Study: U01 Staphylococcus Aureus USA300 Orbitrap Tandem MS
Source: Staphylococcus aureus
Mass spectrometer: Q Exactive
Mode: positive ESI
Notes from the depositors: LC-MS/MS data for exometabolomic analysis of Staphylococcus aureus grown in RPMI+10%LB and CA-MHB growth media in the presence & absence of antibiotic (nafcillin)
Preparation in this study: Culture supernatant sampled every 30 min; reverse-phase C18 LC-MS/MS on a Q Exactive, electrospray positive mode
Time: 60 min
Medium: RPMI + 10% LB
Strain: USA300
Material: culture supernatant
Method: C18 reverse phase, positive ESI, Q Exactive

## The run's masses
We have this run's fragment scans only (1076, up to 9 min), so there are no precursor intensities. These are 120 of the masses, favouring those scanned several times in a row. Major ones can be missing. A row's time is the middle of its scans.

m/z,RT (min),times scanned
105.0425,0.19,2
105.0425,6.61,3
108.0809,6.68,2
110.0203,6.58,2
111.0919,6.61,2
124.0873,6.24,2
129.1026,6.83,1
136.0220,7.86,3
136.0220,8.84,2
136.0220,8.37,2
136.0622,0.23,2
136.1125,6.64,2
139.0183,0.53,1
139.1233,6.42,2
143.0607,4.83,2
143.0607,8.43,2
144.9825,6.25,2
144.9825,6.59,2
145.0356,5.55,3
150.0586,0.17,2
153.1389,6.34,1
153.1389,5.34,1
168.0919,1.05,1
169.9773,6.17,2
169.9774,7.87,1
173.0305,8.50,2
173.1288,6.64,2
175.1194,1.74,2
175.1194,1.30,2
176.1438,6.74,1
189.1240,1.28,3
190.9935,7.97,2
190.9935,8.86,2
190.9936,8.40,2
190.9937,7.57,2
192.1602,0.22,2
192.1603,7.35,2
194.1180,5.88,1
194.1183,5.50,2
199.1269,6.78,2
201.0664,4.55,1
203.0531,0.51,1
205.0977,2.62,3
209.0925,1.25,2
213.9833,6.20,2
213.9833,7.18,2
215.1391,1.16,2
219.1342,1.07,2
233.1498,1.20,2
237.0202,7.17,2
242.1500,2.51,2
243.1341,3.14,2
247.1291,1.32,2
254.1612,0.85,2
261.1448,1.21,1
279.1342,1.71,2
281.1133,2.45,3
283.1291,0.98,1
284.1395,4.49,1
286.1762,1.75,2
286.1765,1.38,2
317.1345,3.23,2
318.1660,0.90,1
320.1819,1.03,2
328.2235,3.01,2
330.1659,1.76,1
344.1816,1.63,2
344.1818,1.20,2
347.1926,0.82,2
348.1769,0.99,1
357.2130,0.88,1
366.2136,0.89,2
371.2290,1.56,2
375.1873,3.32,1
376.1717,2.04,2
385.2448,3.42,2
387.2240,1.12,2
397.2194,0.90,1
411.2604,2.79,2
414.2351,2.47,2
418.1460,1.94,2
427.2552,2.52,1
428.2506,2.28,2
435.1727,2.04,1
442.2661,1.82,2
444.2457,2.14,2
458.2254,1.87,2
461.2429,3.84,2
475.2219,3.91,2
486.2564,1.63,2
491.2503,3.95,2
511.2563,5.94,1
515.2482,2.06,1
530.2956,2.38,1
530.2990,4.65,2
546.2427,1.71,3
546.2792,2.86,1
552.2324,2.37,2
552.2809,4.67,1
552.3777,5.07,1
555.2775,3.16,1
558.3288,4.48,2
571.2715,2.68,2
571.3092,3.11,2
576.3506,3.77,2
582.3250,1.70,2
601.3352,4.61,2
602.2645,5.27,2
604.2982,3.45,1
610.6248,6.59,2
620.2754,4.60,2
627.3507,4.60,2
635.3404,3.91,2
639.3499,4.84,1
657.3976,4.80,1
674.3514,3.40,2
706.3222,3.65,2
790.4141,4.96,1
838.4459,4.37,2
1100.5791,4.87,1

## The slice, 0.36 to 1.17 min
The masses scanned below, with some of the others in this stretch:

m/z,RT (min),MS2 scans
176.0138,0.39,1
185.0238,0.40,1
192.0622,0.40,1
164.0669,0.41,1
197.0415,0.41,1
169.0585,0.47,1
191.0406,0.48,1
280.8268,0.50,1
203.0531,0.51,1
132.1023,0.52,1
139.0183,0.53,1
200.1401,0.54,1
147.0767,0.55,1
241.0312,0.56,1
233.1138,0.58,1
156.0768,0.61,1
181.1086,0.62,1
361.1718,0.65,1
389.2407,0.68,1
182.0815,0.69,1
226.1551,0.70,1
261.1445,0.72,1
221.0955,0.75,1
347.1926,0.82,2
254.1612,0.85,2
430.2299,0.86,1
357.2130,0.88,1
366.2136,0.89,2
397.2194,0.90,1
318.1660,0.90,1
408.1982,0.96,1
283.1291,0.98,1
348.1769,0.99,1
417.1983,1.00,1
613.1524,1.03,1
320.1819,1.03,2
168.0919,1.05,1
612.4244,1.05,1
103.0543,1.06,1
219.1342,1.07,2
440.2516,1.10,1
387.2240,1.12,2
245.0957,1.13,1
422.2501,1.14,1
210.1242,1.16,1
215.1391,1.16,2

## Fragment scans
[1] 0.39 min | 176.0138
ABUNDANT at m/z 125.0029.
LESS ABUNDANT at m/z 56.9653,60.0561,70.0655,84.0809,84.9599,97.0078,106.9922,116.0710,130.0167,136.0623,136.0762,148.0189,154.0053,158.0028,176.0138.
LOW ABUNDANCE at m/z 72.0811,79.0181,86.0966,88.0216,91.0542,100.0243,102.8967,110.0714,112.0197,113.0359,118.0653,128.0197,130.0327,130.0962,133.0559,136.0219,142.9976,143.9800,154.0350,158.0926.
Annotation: Mass differences fit H2O to 158.0028, CO to 148.0189.

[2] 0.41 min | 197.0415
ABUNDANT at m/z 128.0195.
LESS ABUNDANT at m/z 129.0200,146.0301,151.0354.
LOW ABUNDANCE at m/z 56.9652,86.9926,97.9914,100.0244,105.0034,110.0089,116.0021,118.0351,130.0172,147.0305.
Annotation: Reads as magnesium adduct ion (MgC6H9N2O4+).

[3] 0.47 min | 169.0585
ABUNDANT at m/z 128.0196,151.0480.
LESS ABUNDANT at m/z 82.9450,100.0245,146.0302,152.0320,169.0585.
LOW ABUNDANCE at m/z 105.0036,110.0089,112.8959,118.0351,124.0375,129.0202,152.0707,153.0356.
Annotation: [M+Na]+ of C5H10N2O3, probably Glutamine, NC(=O)CCC(N)C(=O)O. Class: Carboxylic acids and derivatives.
Annotated peaks: 124.0375: C4H7NNaO2+ (loss of CH3NO); 151.0480: C5H8N2NaO2+ (loss of H2O); 152.0320: C5H7NNaO3+ (loss of NH3); 169.0585: C5H10N2NaO3+ precursor
Candidates for C5H10N2O3 [M+Na]+, with the chance of each: Glutamine, NC(=O)CCC(N)C(=O)O 88%; not listed 12%

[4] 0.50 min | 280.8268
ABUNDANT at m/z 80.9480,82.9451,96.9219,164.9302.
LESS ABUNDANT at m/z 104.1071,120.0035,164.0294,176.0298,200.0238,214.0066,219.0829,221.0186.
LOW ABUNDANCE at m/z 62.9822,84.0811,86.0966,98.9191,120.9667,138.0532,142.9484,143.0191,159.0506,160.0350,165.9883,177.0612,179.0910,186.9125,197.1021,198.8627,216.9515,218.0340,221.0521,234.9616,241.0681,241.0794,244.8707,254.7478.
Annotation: Reads as inorganic or metal-containing ion.

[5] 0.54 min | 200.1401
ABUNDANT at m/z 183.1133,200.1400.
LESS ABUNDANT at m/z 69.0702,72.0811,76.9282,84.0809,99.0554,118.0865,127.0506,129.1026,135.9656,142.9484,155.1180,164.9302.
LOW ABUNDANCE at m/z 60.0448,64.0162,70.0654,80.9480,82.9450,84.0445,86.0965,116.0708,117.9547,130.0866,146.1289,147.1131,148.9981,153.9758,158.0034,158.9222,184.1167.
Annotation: Best ion formula, uncertain: C9H18N3O2+. This spectrum alone may not be enough to confirm it.
Annotated peaks: 60.0448: C2H6NO+; 69.0702: C5H9+; 70.0654: C4H8N+; 72.0811: C4H10N+; 84.0809: C5H10N+; 99.0554: C4H7N2O+; 118.0865: C5H12NO2+ (loss of C4H6N2); 127.0506: C5H7N2O2+ (loss of C4H11N); 129.1026: C6H13N2O+ (loss of C3H5NO); 130.0866: C6H12NO2+ (loss of C3H6N2); 146.1289: C6H16N3O+ (loss of C3H2O); 147.1131: C6H15N2O2+ (loss of C3H3N); 155.1180: C8H15N2O+ (loss of CH3NO); 183.1133: C9H15N2O2+ (loss of NH3); 200.1400: C9H18N3O2+ precursor

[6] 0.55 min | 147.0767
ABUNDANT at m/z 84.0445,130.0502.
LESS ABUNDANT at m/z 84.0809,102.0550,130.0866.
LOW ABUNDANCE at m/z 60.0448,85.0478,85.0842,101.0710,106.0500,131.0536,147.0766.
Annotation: Elutes with scan 3, and the two masses fit one molecule, C5H10N2O3, as [M+Na]+ there and [M+H]+ here. [M+H]+ of Glutamine (C5H10N2O3); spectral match. N=C(O)CCC(N)C(=O)O.
Annotated peaks: 84.0445: C4H6NO+ (loss of CH5NO2); 101.0710: C4H9N2O+ (loss of CH2O2); 102.0550: C4H8NO2+ (loss of CH3NO); 130.0502: C5H8NO3+ (loss of NH3); 147.0766: C5H11N2O3+ precursor

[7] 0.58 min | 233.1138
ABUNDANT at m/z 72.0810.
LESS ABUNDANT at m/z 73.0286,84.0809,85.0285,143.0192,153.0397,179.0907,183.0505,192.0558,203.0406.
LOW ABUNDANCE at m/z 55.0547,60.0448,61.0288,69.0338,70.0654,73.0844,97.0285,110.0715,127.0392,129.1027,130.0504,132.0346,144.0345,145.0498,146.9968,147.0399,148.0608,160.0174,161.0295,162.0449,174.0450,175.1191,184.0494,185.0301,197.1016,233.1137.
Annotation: Low-mass fragments fit 129.1027 C6H13N2O+, 127.0392 C6H7O3+, 85.0285 C4H5O2+, 84.0809 C5H10N+, 73.0286 C3H5O2+, 72.0810 C4H10N+, 70.0654 C4H8N+.

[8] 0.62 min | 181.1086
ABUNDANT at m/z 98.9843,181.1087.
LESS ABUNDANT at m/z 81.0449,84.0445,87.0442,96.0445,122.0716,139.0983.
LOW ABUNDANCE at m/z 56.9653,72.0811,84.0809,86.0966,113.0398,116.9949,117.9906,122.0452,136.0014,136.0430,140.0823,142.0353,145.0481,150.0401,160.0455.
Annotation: Best ion formula, uncertain: C8H13N4O+. This spectrum alone may not be enough to confirm it.

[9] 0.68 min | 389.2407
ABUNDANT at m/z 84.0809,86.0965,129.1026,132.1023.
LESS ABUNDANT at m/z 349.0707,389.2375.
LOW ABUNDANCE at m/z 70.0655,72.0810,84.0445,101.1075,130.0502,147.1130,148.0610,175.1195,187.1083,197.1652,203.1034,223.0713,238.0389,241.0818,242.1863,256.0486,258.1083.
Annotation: Tentatively Lys-Ile-Glu, CCC(C)C(NC(=O)C(N)CCCCN)C(=O)NC(CCC(=O)O)C(=O)O or a related isomer (C17H32N4O6, [M+H]+). Class: Polypeptides.
Annotated peaks: 70.0655: C4H8N+; 72.0810: C4H10N+; 84.0445: C4H6NO+; 84.0809: C5H10N+; 86.0965: C5H12N+; 101.1075: C5H13N2+; 129.1026: C6H13N2O+; 130.0502: C5H8NO3+; 132.1023: C6H14NO2+; 187.1083: C8H15N2O3+; 197.1652: C11H21N2O+; 242.1863: C12H24N3O2+; 258.1083: C10H16N3O5+; 389.2375: C17H33N4O6+ precursor
Candidates for C17H32N4O6 [M+H]+, with the chance of each: Lys-Ile-Glu, CCC(C)C(NC(=O)C(N)CCCCN)C(=O)NC(CCC(=O)O)C(=O)O 29%; Lys-Leu-Glu, CC(C)CC(NC(=O)C(N)CCCCN)C(=O)NC(CCC(=O)O)C(=O)O 9%; not listed 62%

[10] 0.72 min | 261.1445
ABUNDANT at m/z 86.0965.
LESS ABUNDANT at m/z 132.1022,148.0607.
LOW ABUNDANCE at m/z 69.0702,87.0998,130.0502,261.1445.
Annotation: Likely Leu-Glu, CC(C)CC(N)C(=O)NC(CCC(=O)O)C(=O)O or a close isomer (C11H20N2O5, [M+H]+). Class: Carboxylic acids and derivatives.
Annotated peaks: 69.0702: C5H9+; 86.0965: C5H12N+; 132.1022: C6H14NO2+; 148.0607: C5H10NO4+; 261.1445: C11H21N2O5+ precursor

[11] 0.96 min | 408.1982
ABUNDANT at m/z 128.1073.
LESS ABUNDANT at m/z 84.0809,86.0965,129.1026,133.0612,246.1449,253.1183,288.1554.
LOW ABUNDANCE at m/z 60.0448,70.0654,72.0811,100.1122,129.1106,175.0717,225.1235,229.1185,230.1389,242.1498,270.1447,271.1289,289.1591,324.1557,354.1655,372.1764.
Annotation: Ion C16H30N3O9+, likely [M+H]+ of C16H29N3O9; structure open. Class: Carboxylic acids and derivatives.
Annotated peaks: 60.0448: C2H6NO+; 84.0809: C5H10N+; 86.0965: C5H12N+; 100.1122: C6H14N+; 128.1073: C7H14NO+; 129.1026: C6H13N2O+; 133.0612: C4H9N2O3+; 175.0717: C6H11N2O4+; 229.1185: C10H17N2O4+; 230.1389: C11H20NO4+; 246.1449: C10H20N3O4+; 270.1447: C12H20N3O4+; 271.1289: C12H19N2O5+; 288.1554: C12H22N3O5+; 324.1557: C15H22N3O5+; 372.1764: C16H26N3O7+ (loss of 2 H2O)

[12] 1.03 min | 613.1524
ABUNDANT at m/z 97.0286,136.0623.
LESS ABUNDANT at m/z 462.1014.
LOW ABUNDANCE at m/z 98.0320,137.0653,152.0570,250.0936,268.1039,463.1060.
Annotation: Ion C20H26N10O11P+, likely [M+H]+ of C20H25N10O11P; structure open.
Annotated peaks: 97.0286: C5H5O2+; 136.0623: C5H6N5+; 152.0570: C5H6N5O+
Candidates for C20H25N10O11P [M+H]+, with the chance of each: Nc1nc2c(ncn2C2OC(CO)C(OP(=O)(O)OCC3OC(n4cnc5c(N)ncnc54)C(O)C3O)C2O)c(=O)[nH]1 14%; Nc1nc2c(ncn2C2OC(CO)C(O)C2OP(=O)(O)OCC2OC(n3cnc4c(N)ncnc43)C(O)C2O)c(=O)[nH]1 10%; Nc1nc2c(ncn2C2OC(COP(=O)(O)OC3C(CO)OC(n4cnc5c(N)ncnc54)C3O)C(O)C2O)c(=O)[nH]1 8%; not listed 68%

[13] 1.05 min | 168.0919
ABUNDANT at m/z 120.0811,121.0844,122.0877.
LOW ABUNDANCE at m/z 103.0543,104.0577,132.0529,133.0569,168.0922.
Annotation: Mass differences fit CH2O2 to 122.0877.

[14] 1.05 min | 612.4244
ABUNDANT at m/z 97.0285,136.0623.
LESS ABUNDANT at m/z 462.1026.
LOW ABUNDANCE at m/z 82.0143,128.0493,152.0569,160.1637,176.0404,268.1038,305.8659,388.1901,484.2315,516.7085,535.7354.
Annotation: Low-mass fragments fit 136.0623 C5H6N5+, 97.0285 C5H5O2+.

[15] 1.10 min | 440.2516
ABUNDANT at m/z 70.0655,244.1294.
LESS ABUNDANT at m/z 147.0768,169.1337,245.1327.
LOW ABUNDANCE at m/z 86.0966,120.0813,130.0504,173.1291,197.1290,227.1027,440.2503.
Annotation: Ion C20H34N5O6+, likely [M+H]+ of C20H33N5O6; structure open. Class: Polypeptides.
Annotated peaks: 70.0655: C4H8N+; 86.0966: C5H12N+; 130.0504: C5H8NO3+; 147.0768: C5H11N2O3+; 169.1337: C9H17N2O+; 227.1027: C10H15N2O4+; 244.1294: C10H18N3O4+; 440.2503: C20H34N5O6+ precursor
Candidates for C20H33N5O6 [M+H]+, with the chance of each: CC(C)C(NC(=O)C1CCCN1)C(=O)N1CCCC1C(=O)NC(CCC(N)=O)C(=O)O (in silico) 22%; not listed 78%

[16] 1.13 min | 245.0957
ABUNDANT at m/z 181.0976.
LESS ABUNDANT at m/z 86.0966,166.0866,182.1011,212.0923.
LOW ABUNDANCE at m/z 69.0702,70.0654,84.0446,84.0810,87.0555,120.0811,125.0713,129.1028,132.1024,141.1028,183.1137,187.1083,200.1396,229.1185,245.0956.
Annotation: Best ion formula, uncertain: C10H17N2O3S+.
Annotated peaks: 70.0654: C4H8N+; 84.0810: C5H10N+; 86.0966: C5H12N+; 87.0555: C3H7N2O+; 125.0713: C6H9N2O+; 141.1028: C7H13N2O+; 166.0866: C9H12NO2+ (loss of CH5NOS); 181.0976: C9H13N2O2+ (loss of CH4OS); 187.1083: C8H15N2O3+ (loss of C2H2S); 245.0956: C10H17N2O3S+ precursor

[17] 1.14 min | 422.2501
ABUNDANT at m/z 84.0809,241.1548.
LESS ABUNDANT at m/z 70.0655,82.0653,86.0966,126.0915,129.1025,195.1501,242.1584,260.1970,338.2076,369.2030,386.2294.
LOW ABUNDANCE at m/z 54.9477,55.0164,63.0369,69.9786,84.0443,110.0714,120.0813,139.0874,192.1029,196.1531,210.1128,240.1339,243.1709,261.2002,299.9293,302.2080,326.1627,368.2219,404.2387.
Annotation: Ion C18H36N3O8+, likely [M+H]+ of C18H35N3O8; structure open. Class: Carboxylic acids and derivatives.
Annotated peaks: 70.0655: C4H8N+; 82.0653: C5H8N+; 84.0809: C5H10N+; 86.0966: C5H12N+; 110.0714: C5H8N3+; 120.0813: C8H10N+; 126.0915: C7H12NO+; 129.1025: C6H13N2O+; 192.1029: C11H14NO2+; 195.1501: C11H19N2O+; 210.1128: C11H16NO3+; 241.1548: C12H21N2O3+; 243.1709: C12H23N2O3+; 260.1970: C12H26N3O3+; 302.2080: C14H28N3O4+; 338.2076: C17H28N3O4+; 369.2030: C18H29N2O6+ (loss of 2 H2O + NH3); 386.2294: C18H32N3O6+ (loss of 2 H2O); 404.2387: C18H34N3O7+ (loss of H2O)

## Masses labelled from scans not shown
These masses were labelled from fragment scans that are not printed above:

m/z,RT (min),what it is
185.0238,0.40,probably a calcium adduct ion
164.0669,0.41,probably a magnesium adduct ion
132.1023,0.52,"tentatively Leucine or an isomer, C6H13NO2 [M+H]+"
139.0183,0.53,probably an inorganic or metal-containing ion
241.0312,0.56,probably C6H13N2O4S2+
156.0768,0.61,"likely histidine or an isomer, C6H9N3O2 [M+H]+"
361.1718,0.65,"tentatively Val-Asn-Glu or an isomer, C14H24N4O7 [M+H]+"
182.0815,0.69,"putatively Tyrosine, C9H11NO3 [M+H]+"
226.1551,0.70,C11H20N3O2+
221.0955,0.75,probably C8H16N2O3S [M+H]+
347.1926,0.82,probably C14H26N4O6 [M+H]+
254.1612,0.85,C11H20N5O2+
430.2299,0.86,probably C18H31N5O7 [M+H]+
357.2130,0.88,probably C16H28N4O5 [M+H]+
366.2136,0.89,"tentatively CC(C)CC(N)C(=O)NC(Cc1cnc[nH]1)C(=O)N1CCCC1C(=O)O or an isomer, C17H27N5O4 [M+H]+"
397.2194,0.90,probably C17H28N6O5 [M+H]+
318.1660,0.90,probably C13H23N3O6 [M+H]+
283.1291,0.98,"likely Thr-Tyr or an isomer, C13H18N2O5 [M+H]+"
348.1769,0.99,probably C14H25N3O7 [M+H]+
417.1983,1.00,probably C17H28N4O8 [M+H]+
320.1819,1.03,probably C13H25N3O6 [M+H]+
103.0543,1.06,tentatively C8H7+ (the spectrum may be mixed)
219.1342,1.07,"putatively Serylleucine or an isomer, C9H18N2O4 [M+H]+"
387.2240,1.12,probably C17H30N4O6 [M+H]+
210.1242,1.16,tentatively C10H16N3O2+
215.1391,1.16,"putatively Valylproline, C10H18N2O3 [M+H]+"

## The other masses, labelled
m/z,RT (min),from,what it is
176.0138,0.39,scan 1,unlabelled
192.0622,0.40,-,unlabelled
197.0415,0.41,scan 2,probably a magnesium adduct ion
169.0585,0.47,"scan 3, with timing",probably [M+Na]+ of the molecule that gives 147.0767 (putatively Glutamine)
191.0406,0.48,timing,probably [M+2Na-H]+ of the molecule that gives 147.0767 (putatively Glutamine)
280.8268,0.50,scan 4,probably an inorganic or metal-containing ion
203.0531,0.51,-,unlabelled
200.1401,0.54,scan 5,tentatively C9H18N3O2+
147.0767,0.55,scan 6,"putatively Glutamine, C5H10N2O3 [M+H]+"
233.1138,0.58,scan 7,unlabelled
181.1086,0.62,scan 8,tentatively C8H13N4O+
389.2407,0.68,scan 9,"tentatively Lys-Ile-Glu or an isomer, C17H32N4O6 [M+H]+"
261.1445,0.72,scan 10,"likely Leu-Glu or an isomer, C11H20N2O5 [M+H]+"
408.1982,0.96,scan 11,probably C16H29N3O9 [M+H]+
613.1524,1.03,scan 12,probably C20H25N10O11P [M+H]+
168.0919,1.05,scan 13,unlabelled
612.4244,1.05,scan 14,unlabelled
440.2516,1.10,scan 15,probably C20H33N5O6 [M+H]+
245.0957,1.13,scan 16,tentatively C10H17N2O3S+
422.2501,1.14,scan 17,probably C18H35N3O8 [M+H]+

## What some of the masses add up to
- At 0.55 min, 3 masses probably come from one molecule, putatively Glutamine (C5H10N2O3): 147.0767 [M+H]+, 169.0585 [M+Na]+ and 191.0406 [M+2Na-H]+.